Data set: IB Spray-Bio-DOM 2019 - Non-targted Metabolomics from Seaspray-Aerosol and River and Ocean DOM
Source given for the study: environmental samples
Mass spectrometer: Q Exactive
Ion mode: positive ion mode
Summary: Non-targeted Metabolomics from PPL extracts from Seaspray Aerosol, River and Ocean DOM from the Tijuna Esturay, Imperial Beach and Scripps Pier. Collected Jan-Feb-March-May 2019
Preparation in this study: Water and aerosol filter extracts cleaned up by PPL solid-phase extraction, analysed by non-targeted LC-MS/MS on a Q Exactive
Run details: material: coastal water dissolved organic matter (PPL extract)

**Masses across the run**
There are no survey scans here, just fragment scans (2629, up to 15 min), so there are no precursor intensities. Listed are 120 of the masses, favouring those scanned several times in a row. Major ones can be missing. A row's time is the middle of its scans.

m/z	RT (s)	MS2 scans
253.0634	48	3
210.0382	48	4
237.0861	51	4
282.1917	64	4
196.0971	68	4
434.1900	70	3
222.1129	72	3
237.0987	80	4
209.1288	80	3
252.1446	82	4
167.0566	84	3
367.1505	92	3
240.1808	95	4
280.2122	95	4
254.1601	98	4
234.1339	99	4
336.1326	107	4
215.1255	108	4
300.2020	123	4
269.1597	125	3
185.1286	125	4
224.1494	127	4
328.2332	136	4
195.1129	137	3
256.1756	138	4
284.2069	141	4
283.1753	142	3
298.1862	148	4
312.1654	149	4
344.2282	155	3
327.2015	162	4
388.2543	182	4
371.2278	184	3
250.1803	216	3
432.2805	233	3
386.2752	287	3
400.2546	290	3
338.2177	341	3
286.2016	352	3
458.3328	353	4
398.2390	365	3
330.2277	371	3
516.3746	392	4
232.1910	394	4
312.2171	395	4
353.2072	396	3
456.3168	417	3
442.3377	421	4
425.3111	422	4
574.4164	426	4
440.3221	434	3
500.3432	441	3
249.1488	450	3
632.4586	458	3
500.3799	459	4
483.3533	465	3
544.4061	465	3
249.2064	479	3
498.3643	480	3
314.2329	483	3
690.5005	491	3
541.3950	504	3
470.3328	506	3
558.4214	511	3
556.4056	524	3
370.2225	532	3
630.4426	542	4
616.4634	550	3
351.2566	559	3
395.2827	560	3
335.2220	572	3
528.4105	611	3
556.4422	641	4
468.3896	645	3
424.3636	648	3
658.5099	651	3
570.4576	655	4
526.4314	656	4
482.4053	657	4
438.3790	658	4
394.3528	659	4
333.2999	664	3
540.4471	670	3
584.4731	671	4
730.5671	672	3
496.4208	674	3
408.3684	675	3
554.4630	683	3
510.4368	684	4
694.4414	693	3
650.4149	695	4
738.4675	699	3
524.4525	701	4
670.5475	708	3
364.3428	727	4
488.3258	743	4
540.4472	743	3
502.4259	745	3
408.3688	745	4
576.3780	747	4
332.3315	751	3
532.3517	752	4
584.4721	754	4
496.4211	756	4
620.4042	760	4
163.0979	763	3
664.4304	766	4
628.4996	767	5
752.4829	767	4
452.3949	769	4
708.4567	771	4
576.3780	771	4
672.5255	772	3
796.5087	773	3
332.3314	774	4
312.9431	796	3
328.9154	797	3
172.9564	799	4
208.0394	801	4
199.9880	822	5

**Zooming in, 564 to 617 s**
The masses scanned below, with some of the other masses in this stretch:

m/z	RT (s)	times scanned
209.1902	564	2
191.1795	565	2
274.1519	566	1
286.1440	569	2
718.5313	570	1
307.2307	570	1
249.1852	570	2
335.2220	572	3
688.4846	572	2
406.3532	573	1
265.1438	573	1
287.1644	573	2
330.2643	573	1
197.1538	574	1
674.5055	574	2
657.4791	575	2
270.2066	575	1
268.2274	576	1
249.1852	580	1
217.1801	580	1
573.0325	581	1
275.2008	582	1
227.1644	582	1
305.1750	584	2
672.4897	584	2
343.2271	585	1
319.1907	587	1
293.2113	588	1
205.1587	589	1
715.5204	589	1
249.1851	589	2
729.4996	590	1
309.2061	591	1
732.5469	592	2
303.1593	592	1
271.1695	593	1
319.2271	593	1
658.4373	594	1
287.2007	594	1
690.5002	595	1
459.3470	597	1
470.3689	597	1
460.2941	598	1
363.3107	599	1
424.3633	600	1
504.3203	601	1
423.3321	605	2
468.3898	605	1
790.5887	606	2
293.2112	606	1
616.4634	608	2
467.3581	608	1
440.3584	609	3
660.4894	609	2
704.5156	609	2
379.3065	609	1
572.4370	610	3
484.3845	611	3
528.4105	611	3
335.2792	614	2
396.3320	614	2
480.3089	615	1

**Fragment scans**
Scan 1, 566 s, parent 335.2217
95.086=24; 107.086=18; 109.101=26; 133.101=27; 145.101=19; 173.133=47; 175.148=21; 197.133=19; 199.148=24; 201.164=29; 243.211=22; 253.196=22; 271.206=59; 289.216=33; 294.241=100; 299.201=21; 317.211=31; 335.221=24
Likely formula C20H30O4 ([M+H]+, ion C20H31O4+). Estimated probability 0.96.
Assigned peaks:
- m/z 95.086 C7H11+
- m/z 107.086 C8H11+
- m/z 109.101 C8H13+
- m/z 145.101 C11H13+
- m/z 173.133 C13H17+
- m/z 175.148 C13H19+
- m/z 199.148 C15H19+
- m/z 201.164 C15H21+
- m/z 243.211 C18H27+ (C2H4O4 lost)
- m/z 253.196 C19H25+
- m/z 271.206 C19H27O+ (CH2O2 + H2O lost)
- m/z 289.216 C19H29O2+ (CH2O2 lost)
- m/z 299.201 C20H27O2+ (2 H2O lost)
- m/z 317.211 C20H29O3+ (H2O lost)
- m/z 335.221 C20H31O4+ (precursor)

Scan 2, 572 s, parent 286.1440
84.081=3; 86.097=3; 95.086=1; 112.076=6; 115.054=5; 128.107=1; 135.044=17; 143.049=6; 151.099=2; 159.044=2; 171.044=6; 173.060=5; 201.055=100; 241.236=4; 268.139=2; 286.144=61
C17H19NO3, seen as [M+H]+. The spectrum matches Piperine, C1CCCN(C(=O)C=CC=Cc2ccc3c(c2)OCO3)C1 (MSI level 2). (Alkaloids and derivatives).
Assigned peaks:
- m/z 84.081 C5H10N+ tetrahydropyridinium (piperidine type)
- m/z 86.097 C5H12N+ (*N1CCCCC1)
- m/z 112.076 C6H10NO+ (*C(=O)N1CCCCC1)
- m/z 115.054 C9H7+
- m/z 135.044 C8H7O2+
- m/z 143.049 C10H7O+
- m/z 159.044 C10H7O2+
- m/z 171.044 C11H7O2+
- m/z 173.060 C11H9O2+ (*C=CC=Cc1ccc2c(c1)OCO2)
- m/z 201.055 C12H9O3+ (*C(=O)C=CC=Cc1ccc2c(c1)OCO2)
- m/z 286.144 C17H20NO3+ (precursor)

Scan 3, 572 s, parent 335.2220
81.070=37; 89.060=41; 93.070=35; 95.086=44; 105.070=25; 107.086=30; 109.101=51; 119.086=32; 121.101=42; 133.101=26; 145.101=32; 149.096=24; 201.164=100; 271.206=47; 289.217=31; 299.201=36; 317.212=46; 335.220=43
Likely formula C20H30O4 ([M+H]+, ion C20H31O4+). Estimated probability 0.90.
Assigned peaks:
- m/z 81.070 C6H9+
- m/z 93.070 C7H9+
- m/z 95.086 C7H11+
- m/z 105.070 C8H9+
- m/z 107.086 C8H11+
- m/z 109.101 C8H13+
- m/z 119.086 C9H11+
- m/z 121.101 C9H13+
- m/z 145.101 C11H13+
- m/z 149.096 C10H13O+
- m/z 201.164 C15H21+
- m/z 271.206 C19H27O+ (CH2O2 + H2O lost)
- m/z 289.217 C19H29O2+ (CH2O2 lost)
- m/z 299.201 C20H27O2+ (2 H2O lost)
- m/z 317.212 C20H29O3+ (H2O lost)
- m/z 335.220 C20H31O4+ (precursor)
Structure candidates for C20H30O4 [M+H]+, most likely first:
- 0.08 CC(C)C1(O)C=C2C(=O)CC3C(C)(C(=O)O)CCCC3(C)C2CC1
- 0.04 CC1(C(=O)O)CCCC2(C)C3CC4OC(C)(C)C4(O)C=C3CCC12
- 0.88 not listed

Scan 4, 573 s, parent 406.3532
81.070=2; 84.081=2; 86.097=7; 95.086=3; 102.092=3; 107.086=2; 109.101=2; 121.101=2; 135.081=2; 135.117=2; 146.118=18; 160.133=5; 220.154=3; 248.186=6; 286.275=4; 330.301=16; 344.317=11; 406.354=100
Ion formula C22H48NO5+; adduct and structure open. Estimated probability 0.96.
Assigned peaks:
- m/z 81.070 C6H9+
- m/z 84.081 C5H10N+
- m/z 86.097 C5H12N+
- m/z 95.086 C7H11+
- m/z 102.092 C5H12NO+
- m/z 107.086 C8H11+
- m/z 109.101 C8H13+
- m/z 121.101 C9H13+
- m/z 135.081 C9H11O+
- m/z 135.117 C10H15+
- m/z 146.118 C7H16NO2+
- m/z 160.133 C8H18NO2+
- m/z 220.154 C10H22NO4+
- m/z 248.186 C12H26NO4+
- m/z 286.275 C17H36NO2+
- m/z 330.301 C19H40NO3+ (C3H8O2 lost)
- m/z 344.317 C20H42NO3+ (C2H6O2 lost)
- m/z 406.354 C22H48NO5+ (precursor)

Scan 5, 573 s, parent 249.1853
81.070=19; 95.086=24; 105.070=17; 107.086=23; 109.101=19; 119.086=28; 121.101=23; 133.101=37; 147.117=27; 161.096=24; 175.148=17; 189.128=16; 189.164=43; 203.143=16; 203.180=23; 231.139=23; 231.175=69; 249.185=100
Ion formula C16H25O2+; adduct and structure open. Estimated probability 1.00.
Assigned peaks:
- m/z 81.070 C6H9+
- m/z 95.086 C7H11+
- m/z 105.070 C8H9+
- m/z 107.086 C8H11+
- m/z 109.101 C8H13+
- m/z 119.086 C9H11+
- m/z 121.101 C9H13+
- m/z 147.117 C11H15+
- m/z 161.096 C11H13O+ (C5H12O lost)
- m/z 175.148 C13H19+ (C3H6O2 lost)
- m/z 189.128 C13H17O+ (C3H8O lost)
- m/z 189.164 C14H21+ (C2H4O2 lost)
- m/z 203.143 C14H19O+ (C2H6O lost)
- m/z 203.180 C15H23+ (CH2O2 lost)
- m/z 231.175 C16H23O+ (H2O lost)
- m/z 249.185 C16H25O2+ (precursor)

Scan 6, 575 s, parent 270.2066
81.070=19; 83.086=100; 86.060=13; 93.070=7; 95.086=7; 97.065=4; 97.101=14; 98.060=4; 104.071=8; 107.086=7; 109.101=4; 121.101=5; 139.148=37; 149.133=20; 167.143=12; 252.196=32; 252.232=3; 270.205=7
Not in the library, but it fragments like FA 11:1 amide of valine offset by -14.0157 = -CH2. Ion C15H28NO3+, neutral C15H27NO3. Treat the relationship as a lead only.
Assigned peaks:
- m/z 81.070 C6H9+
- m/z 83.086 C6H11+
- m/z 86.060 C4H8NO+
- m/z 93.070 C7H9+
- m/z 95.086 C7H11+
- m/z 97.065 C6H9O+
- m/z 97.101 C7H13+
- m/z 104.071 C4H10NO2+
- m/z 107.086 C8H11+
- m/z 109.101 C8H13+
- m/z 121.101 C9H13+
- m/z 149.133 C11H17+
- m/z 167.143 C11H19O+
- m/z 252.196 C15H26NO2+ (H2O lost)
- m/z 270.205 C15H28NO3+ (precursor)

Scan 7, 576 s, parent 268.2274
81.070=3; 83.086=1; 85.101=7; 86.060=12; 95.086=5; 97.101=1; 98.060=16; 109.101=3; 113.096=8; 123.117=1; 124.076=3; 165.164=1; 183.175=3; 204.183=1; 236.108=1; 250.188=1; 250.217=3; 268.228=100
Ion formula C16H30NO2+; adduct and structure open. Estimated probability 1.00.
Assigned peaks:
- m/z 81.070 C6H9+
- m/z 83.086 C6H11+
- m/z 85.101 C6H13+
- m/z 86.060 C4H8NO+
- m/z 95.086 C7H11+
- m/z 97.101 C7H13+
- m/z 98.060 C5H8NO+
- m/z 109.101 C8H13+
- m/z 113.096 C7H13O+
- m/z 123.117 C9H15+
- m/z 124.076 C7H10NO+
- m/z 165.164 C12H21+
- m/z 183.175 C12H23O+ (C4H7NO lost)
- m/z 250.217 C16H28NO+ (H2O lost)
- m/z 268.228 C16H30NO2+ (precursor)

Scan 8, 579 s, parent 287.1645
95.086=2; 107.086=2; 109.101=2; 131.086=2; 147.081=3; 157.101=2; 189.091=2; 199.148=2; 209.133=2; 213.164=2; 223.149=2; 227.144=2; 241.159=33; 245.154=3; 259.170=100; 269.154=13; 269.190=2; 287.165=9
Ion formula C18H23O3+; adduct and structure open. Estimated probability 0.99.
Assigned peaks:
- m/z 241.159 C17H21O+ (CH2O2 lost)
- m/z 259.170 C17H23O2+ (CO lost)
- m/z 269.154 C18H21O2+ (H2O lost)
- m/z 287.165 C18H23O3+ (precursor)

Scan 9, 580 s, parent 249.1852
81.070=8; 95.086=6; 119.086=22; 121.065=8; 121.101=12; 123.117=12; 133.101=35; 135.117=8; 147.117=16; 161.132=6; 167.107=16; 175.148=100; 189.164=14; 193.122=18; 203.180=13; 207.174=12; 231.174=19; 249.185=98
Ion formula C16H25O2+; adduct and structure open. Estimated probability 1.00.
Assigned peaks:
- m/z 81.070 C6H9+
- m/z 95.086 C7H11+
- m/z 119.086 C9H11+
- m/z 121.065 C8H9O+
- m/z 121.101 C9H13+
- m/z 123.117 C9H15+
- m/z 135.117 C10H15+
- m/z 147.117 C11H15+
- m/z 161.132 C12H17+ (C4H8O2 lost)
- m/z 167.107 C10H15O2+ (C6H10 lost)
- m/z 175.148 C13H19+ (C3H6O2 lost)
- m/z 189.164 C14H21+ (C2H4O2 lost)
- m/z 193.122 C12H17O2+ (C4H8 lost)
- m/z 203.180 C15H23+ (CH2O2 lost)
- m/z 207.174 C14H23O+ (C2H2O lost)
- m/z 231.174 C16H23O+ (H2O lost)
- m/z 249.185 C16H25O2+ (precursor)

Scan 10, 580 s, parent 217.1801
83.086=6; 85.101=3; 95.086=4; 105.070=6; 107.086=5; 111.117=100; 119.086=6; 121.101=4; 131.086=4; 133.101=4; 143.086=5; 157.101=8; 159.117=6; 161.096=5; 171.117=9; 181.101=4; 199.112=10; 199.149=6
Likely formula C12H24O3 ([M+H]+, ion C12H25O3+). Estimated probability 0.97.
Assigned peaks:
- m/z 83.086 C6H11+
- m/z 105.070 C8H9+
- m/z 107.086 C8H11+
- m/z 111.117 C8H15+
- m/z 119.086 C9H11+

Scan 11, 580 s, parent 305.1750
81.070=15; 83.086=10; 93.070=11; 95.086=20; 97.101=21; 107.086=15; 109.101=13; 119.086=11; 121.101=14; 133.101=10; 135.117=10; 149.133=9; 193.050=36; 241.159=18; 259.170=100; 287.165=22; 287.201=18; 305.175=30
Ion formula C18H25O4+; adduct and structure open. Estimated probability 0.98.
Assigned peaks:
- m/z 81.070 C6H9+
- m/z 83.086 C6H11+
- m/z 93.070 C7H9+
- m/z 95.086 C7H11+
- m/z 97.101 C7H13+
- m/z 107.086 C8H11+
- m/z 109.101 C8H13+
- m/z 119.086 C9H11+
- m/z 121.101 C9H13+
- m/z 135.117 C10H15+
- m/z 149.133 C11H17+
- m/z 193.050 C10H9O4+
- m/z 241.159 C17H21O+ (CH2O2 + H2O lost)
- m/z 259.170 C17H23O2+ (CH2O2 lost)
- m/z 287.165 C18H23O3+ (H2O lost)
- m/z 305.175 C18H25O4+ (precursor)

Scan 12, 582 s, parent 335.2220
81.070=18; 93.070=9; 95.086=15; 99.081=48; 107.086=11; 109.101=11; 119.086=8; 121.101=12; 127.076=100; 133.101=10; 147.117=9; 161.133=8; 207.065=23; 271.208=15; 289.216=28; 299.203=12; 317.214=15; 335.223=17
Ion formula C20H31O4+; adduct and structure open. Estimated probability 1.00.
Assigned peaks:
- m/z 81.070 C6H9+
- m/z 93.070 C7H9+
- m/z 95.086 C7H11+
- m/z 99.081 C6H11O+
- m/z 107.086 C8H11+
- m/z 109.101 C8H13+
- m/z 119.086 C9H11+
- m/z 121.101 C9H13+
- m/z 127.076 C7H11O2+
- m/z 147.117 C11H15+
- m/z 161.133 C12H17+
- m/z 207.065 C11H11O4+
- m/z 289.216 C19H29O2+ (CH2O2 lost)
- m/z 335.223 C20H31O4+ (precursor)

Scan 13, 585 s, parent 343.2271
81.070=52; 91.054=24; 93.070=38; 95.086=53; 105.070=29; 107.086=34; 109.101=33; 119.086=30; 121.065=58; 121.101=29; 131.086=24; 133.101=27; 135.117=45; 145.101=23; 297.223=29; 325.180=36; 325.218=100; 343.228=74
Ion formula C22H31O3+; adduct and structure open. Estimated probability 1.00.
Assigned peaks:
- m/z 81.070 C6H9+
- m/z 91.054 C7H7+
- m/z 93.070 C7H9+
- m/z 95.086 C7H11+
- m/z 105.070 C8H9+
- m/z 107.086 C8H11+
- m/z 109.101 C8H13+
- m/z 119.086 C9H11+
- m/z 121.065 C8H9O+
- m/z 121.101 C9H13+
- m/z 131.086 C10H11+
- m/z 135.117 C10H15+
- m/z 145.101 C11H13+
- m/z 343.228 C22H31O3+ (precursor)
Structure candidates for C22H32O4 [M+H-H2O]+, most likely first:
- 0.16 Iloprost, CC#CCC(C)C(O)C=CC1C(O)CC2CC(=CCCCC(=O)O)CC21
- 0.84 not listed

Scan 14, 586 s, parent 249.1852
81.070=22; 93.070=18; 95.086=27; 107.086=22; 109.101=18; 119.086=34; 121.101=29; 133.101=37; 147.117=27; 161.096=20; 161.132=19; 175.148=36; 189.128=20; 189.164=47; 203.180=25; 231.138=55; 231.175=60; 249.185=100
Ion formula C16H25O2+; adduct and structure open. Estimated probability 1.00.
Assigned peaks:
- m/z 81.070 C6H9+
- m/z 93.070 C7H9+
- m/z 95.086 C7H11+
- m/z 107.086 C8H11+
- m/z 109.101 C8H13+
- m/z 119.086 C9H11+
- m/z 121.101 C9H13+
- m/z 147.117 C11H15+
- m/z 161.096 C11H13O+ (C5H12O lost)
- m/z 161.132 C12H17+ (C4H8O2 lost)
- m/z 175.148 C13H19+ (C3H6O2 lost)
- m/z 189.128 C13H17O+ (C3H8O lost)
- m/z 189.164 C14H21+ (C2H4O2 lost)
- m/z 203.180 C15H23+ (CH2O2 lost)
- m/z 231.175 C16H23O+ (H2O lost)
- m/z 249.185 C16H25O2+ (precursor)

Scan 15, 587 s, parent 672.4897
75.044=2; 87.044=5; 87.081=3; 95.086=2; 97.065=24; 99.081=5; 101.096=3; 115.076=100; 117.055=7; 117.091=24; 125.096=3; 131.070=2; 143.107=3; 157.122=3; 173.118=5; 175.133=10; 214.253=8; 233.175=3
Likely formula C33H66O12 ([M+NH4]+, ion C33H70NO12+). Estimated probability 0.94.
Assigned peaks:
- m/z 87.044 C4H7O2+
- m/z 97.065 C6H9O+
- m/z 99.081 C6H11O+
- m/z 115.076 C6H11O2+
- m/z 117.055 C5H9O3+
- m/z 117.091 C6H13O2+
- m/z 173.118 C9H17O3+
- m/z 175.133 C9H19O3+
- m/z 214.253 C14H32N+
Structure candidates for C33H66O12 [M+NH4]+, most likely first:
- 0.10 CC(O)COC(C)COC(C)COC(C)COC(C)COC(C)COC(C)COC(C)COC(C)COC(C)COCC1CO1 (in silico)
- 0.90 not listed

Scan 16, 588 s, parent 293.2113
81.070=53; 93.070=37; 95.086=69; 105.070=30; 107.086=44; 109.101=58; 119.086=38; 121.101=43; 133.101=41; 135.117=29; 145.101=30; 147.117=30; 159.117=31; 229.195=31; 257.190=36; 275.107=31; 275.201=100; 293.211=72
Ion formula C18H29O3+; adduct and structure open. Estimated probability 1.00. Likely class: Fatty Acyls.
Assigned peaks:
- m/z 81.070 C6H9+
- m/z 93.070 C7H9+
- m/z 95.086 C7H11+
- m/z 105.070 C8H9+
- m/z 107.086 C8H11+
- m/z 109.101 C8H13+
- m/z 119.086 C9H11+
- m/z 121.101 C9H13+
- m/z 135.117 C10H15+
- m/z 145.101 C11H13+
- m/z 147.117 C11H15+
- m/z 159.117 C12H15+
- m/z 229.195 C17H25+ (CH2O2 + H2O lost)
- m/z 257.190 C18H25O+ (2 H2O lost)
- m/z 275.201 C18H27O2+ (H2O lost)
- m/z 293.211 C18H29O3+ (precursor)

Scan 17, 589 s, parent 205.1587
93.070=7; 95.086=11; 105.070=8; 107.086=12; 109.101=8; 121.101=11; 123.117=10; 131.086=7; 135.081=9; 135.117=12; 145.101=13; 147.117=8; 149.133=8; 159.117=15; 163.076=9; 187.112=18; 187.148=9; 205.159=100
Ion formula C14H21O+; adduct and structure open. Estimated probability 1.00.
Assigned peaks:
- m/z 93.070 C7H9+
- m/z 95.086 C7H11+
- m/z 105.070 C8H9+
- m/z 107.086 C8H11+ (C6H10O lost)
- m/z 109.101 C8H13+ (C6H8O lost)
- m/z 121.101 C9H13+ (C5H8O lost)
- m/z 123.117 C9H15+ (C5H6O lost)
- m/z 131.086 C10H11+ (C4H10O lost)
- m/z 135.081 C9H11O+ (C5H10 lost)
- m/z 135.117 C10H15+ (C4H6O lost)
- m/z 145.101 C11H13+ (C3H8O lost)
- m/z 147.117 C11H15+ (C3H6O lost)
- m/z 149.133 C11H17+ (C3H4O lost)
- m/z 159.117 C12H15+ (C2H6O lost)
- m/z 187.148 C14H19+ (H2O lost)
- m/z 205.159 C14H21O+ (precursor)

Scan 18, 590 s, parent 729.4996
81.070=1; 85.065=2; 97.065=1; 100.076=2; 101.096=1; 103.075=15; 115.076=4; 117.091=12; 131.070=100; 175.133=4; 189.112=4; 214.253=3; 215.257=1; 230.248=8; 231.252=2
Ion formula C36H73O14+; adduct and structure open. Estimated probability 0.92. Likely class: Organooxygen compounds.
Assigned peaks:
- m/z 103.075 C5H11O2+
- m/z 117.091 C6H13O2+
- m/z 131.070 C6H11O3+

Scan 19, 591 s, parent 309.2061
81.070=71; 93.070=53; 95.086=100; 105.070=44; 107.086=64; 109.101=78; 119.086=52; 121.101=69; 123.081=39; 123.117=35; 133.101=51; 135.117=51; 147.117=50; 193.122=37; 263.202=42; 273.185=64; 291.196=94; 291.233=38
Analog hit: FA 18:4 | [M+H]+ | delta +31.9898 | +O2. So [M+H]+ of C18H28O4. The scaffold is a hypothesis.
Assigned peaks:
- m/z 81.070 C6H9+
- m/z 93.070 C7H9+
- m/z 95.086 C7H11+
- m/z 105.070 C8H9+
- m/z 107.086 C8H11+
- m/z 109.101 C8H13+
- m/z 119.086 C9H11+
- m/z 121.101 C9H13+
- m/z 123.117 C9H15+
- m/z 135.117 C10H15+
- m/z 147.117 C11H15+
- m/z 193.122 C12H17O2+
- m/z 273.185 C18H25O2+ (2 H2O lost)
- m/z 291.196 C18H27O3+ (H2O lost)

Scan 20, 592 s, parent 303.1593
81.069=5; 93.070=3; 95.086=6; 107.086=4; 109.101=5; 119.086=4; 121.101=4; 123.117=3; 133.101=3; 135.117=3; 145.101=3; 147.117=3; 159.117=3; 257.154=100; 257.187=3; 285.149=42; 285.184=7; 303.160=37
Ion formula C18H23O4+; adduct and structure open. Estimated probability 0.98.
Assigned peaks:
- m/z 81.069 C6H9+
- m/z 95.086 C7H11+
- m/z 107.086 C8H11+
- m/z 109.101 C8H13+
- m/z 257.154 C17H21O2+ (CH2O2 lost)
- m/z 285.149 C18H21O3+ (H2O lost)
- m/z 303.160 C18H23O4+ (precursor)

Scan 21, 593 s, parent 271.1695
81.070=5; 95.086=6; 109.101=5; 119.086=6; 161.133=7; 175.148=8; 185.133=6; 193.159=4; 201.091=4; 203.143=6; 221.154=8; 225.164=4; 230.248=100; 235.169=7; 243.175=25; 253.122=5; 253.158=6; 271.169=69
Ion formula C18H23O2+; adduct and structure open. Some main peaks are unassigned, so the spectrum may be mixed.

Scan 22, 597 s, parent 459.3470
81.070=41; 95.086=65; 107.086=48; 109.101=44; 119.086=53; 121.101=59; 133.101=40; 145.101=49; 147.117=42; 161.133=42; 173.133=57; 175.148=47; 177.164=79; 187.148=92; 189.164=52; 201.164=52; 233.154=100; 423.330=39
Likely formula C29H46O4 ([M+H]+, ion C29H47O4+). Estimated probability 0.94. Likely class: Prenol lipids.
Assigned peaks:
- m/z 81.070 C6H9+
- m/z 95.086 C7H11+
- m/z 107.086 C8H11+
- m/z 109.101 C8H13+
- m/z 119.086 C9H11+
- m/z 121.101 C9H13+
- m/z 145.101 C11H13+
- m/z 147.117 C11H15+
- m/z 161.133 C12H17+
- m/z 173.133 C13H17+
- m/z 175.148 C13H19+
- m/z 177.164 C13H21+
- m/z 187.148 C14H19+
- m/z 189.164 C14H21+
- m/z 201.164 C15H21+
- m/z 233.154 C15H21O2+

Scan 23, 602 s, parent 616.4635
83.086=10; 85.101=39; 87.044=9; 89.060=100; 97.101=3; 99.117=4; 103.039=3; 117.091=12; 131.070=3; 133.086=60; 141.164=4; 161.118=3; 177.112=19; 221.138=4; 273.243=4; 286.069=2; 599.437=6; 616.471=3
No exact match. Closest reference: Polidocanol, CCCCCCCCCCCCOCCOCCOCCOCCOCCOCCOCCOCCOCCO ([M+NH4]+ 600.4681), shifted by +15.9949 (+O). So [M+NH4]+ of C30H62O11. Most simply an extra oxygen (hydroxylated or oxidized form), position undetermined. The formula is firmer than the structure.
Assigned peaks:
- m/z 83.086 C6H11+
- m/z 85.101 C6H13+
- m/z 87.044 C4H7O2+
- m/z 89.060 C4H9O2+
- m/z 97.101 C7H13+
- m/z 99.117 C7H15+
- m/z 103.039 C4H7O3+
- m/z 117.091 C6H13O2+
- m/z 131.070 C6H11O3+
- m/z 161.118 C8H17O3+
- m/z 177.112 C8H17O4+
- m/z 221.138 C10H21O5+
- m/z 273.243 C16H33O3+
- m/z 599.437 C30H63O11+ (NH3 lost)

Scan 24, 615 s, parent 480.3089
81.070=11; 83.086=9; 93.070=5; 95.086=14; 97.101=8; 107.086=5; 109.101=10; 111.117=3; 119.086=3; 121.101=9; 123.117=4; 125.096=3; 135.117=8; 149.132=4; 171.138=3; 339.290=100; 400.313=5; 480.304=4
Level 3: LPE 18:1 | C23H46NO7P | [M+H]+.
Assigned peaks:
- m/z 81.070 C6H9+
- m/z 83.086 C6H11+
- m/z 93.070 C7H9+
- m/z 95.086 C7H11+
- m/z 97.101 C7H13+
- m/z 107.086 C8H11+
- m/z 109.101 C8H13+
- m/z 121.101 C9H13+
- m/z 123.117 C9H15+
- m/z 135.117 C10H15+
- m/z 149.132 C11H17+
- m/z 339.290 C21H39O3+
- m/z 480.304 C23H47NO7P+ (precursor)

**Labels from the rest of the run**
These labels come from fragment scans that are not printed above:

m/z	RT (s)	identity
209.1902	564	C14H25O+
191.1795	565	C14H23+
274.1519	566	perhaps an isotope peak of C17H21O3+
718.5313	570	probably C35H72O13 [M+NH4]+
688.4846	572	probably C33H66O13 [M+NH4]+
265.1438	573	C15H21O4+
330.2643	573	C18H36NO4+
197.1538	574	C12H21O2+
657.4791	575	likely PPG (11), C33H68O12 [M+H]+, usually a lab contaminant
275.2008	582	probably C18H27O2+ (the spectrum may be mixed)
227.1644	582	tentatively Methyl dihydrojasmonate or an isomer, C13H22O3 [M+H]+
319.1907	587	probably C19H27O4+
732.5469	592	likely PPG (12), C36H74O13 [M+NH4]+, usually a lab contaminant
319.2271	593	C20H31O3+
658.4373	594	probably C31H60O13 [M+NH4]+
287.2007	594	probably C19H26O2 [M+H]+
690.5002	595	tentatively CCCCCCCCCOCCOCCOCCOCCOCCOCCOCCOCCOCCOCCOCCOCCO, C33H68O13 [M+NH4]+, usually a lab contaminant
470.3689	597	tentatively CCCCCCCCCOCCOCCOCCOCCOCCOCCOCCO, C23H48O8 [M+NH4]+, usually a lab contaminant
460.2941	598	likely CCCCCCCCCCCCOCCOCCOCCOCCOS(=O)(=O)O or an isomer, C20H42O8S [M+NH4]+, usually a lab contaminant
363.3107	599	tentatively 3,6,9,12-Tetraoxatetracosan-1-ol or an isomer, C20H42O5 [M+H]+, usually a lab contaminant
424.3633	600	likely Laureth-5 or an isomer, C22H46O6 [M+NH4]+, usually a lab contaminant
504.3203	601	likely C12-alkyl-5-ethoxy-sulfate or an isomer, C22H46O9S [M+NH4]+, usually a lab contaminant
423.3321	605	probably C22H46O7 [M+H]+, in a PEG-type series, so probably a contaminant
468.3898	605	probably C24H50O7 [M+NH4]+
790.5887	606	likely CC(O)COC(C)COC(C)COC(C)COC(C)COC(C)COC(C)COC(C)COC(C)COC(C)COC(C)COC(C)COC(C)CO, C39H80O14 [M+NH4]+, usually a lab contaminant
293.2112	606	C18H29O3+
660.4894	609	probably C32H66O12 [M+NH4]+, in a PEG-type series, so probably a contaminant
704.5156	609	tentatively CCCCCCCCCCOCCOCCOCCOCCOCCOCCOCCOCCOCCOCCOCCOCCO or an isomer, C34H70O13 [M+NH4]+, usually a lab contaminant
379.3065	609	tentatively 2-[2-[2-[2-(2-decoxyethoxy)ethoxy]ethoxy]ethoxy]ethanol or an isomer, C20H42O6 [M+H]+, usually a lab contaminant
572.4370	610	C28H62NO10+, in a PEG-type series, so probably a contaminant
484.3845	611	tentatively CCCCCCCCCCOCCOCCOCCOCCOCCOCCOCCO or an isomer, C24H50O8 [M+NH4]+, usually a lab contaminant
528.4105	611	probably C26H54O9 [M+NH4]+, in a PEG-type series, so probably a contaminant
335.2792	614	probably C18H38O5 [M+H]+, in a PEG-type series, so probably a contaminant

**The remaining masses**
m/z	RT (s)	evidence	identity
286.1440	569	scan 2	putatively Piperine, C17H19NO3 [M+H]+
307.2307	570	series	probably a PEG-type polymer or detergent, one of a series 44.026 Da apart in neutral mass
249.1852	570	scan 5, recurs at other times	C16H25O2+ (perhaps background, or a peak's tail)
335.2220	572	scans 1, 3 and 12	probably C20H30O4 [M+H]+
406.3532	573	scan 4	C22H48NO5+
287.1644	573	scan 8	C18H23O3+
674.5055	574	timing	probably [M+NH4]+ of the molecule that gives 657.4791 (likely PPG (11)), usually a lab contaminant
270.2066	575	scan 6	C15H28NO3+
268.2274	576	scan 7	C16H30NO2+
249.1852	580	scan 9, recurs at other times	C16H25O2+ (perhaps background, or a peak's tail)
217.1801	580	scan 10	probably C12H24O3 [M+H]+
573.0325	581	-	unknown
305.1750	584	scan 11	C18H25O4+
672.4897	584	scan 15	probably C33H66O12 [M+NH4]+
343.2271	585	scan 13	C22H31O3+
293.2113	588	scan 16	C18H29O3+
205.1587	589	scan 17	C14H21O+
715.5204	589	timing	probably [M+H]+ of the molecule that gives 732.5469 (likely PPG (12)), usually a lab contaminant
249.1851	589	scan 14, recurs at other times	C16H25O2+ (perhaps background, or a peak's tail)
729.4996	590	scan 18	C36H73O14+
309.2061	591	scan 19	probably C18H28O4 [M+H]+
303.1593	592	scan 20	C18H23O4+
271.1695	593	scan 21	probably C18H23O2+ (the spectrum may be mixed)
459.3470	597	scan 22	probably C29H46O4 [M+H]+
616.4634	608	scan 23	probably C30H62O11 [M+NH4]+, in a PEG-type series, so probably a contaminant
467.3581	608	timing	probably [M+H]+ of the molecule that gives 484.3845 (tentatively CCCCCCCCCCOCCOCCOCCOCCOCCOCCOCCO or an isomer), usually a lab contaminant
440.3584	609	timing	probably [M+NH4]+ of the molecule that gives 423.3321 (C22H46O7), in a PEG-type series, so probably a contaminant
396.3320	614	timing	probably [M+NH4]+ of the molecule that gives 379.3065 (C20H42O6), usually a lab contaminant
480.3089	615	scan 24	LPE 18:1, C23H46NO7P [M+H]+

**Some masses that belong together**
- At 575 s, 2 masses probably come from one molecule, likely PPG (11) (C33H68O12), usually a lab contaminant: 657.4791 [M+H]+ and 674.5055 [M+NH4]+.
- At 592 s, 2 masses probably come from one molecule, likely PPG (12) (C36H74O13), usually a lab contaminant: 732.5469 [M+NH4]+ and 715.5204 [M+H]+.
- At 605 s, 2 masses probably come from one molecule, C22H46O7, in a PEG-type series, so probably a contaminant: 423.3321 [M+H]+ and 440.3584 [M+NH4]+.
- At 609 s, 2 masses probably come from one molecule, tentatively 2-[2-[2-[2-(2-decoxyethoxy)ethoxy]ethoxy]ethoxy]ethanol or an isomer (C20H42O6), usually a lab contaminant: 379.3065 [M+H]+ and 396.3320 [M+NH4]+.
- At 611 s, 2 masses probably come from one molecule, tentatively CCCCCCCCCCOCCOCCOCCOCCOCCOCCOCCO or an isomer (C24H50O8), usually a lab contaminant: 484.3845 [M+NH4]+ and 467.3581 [M+H]+.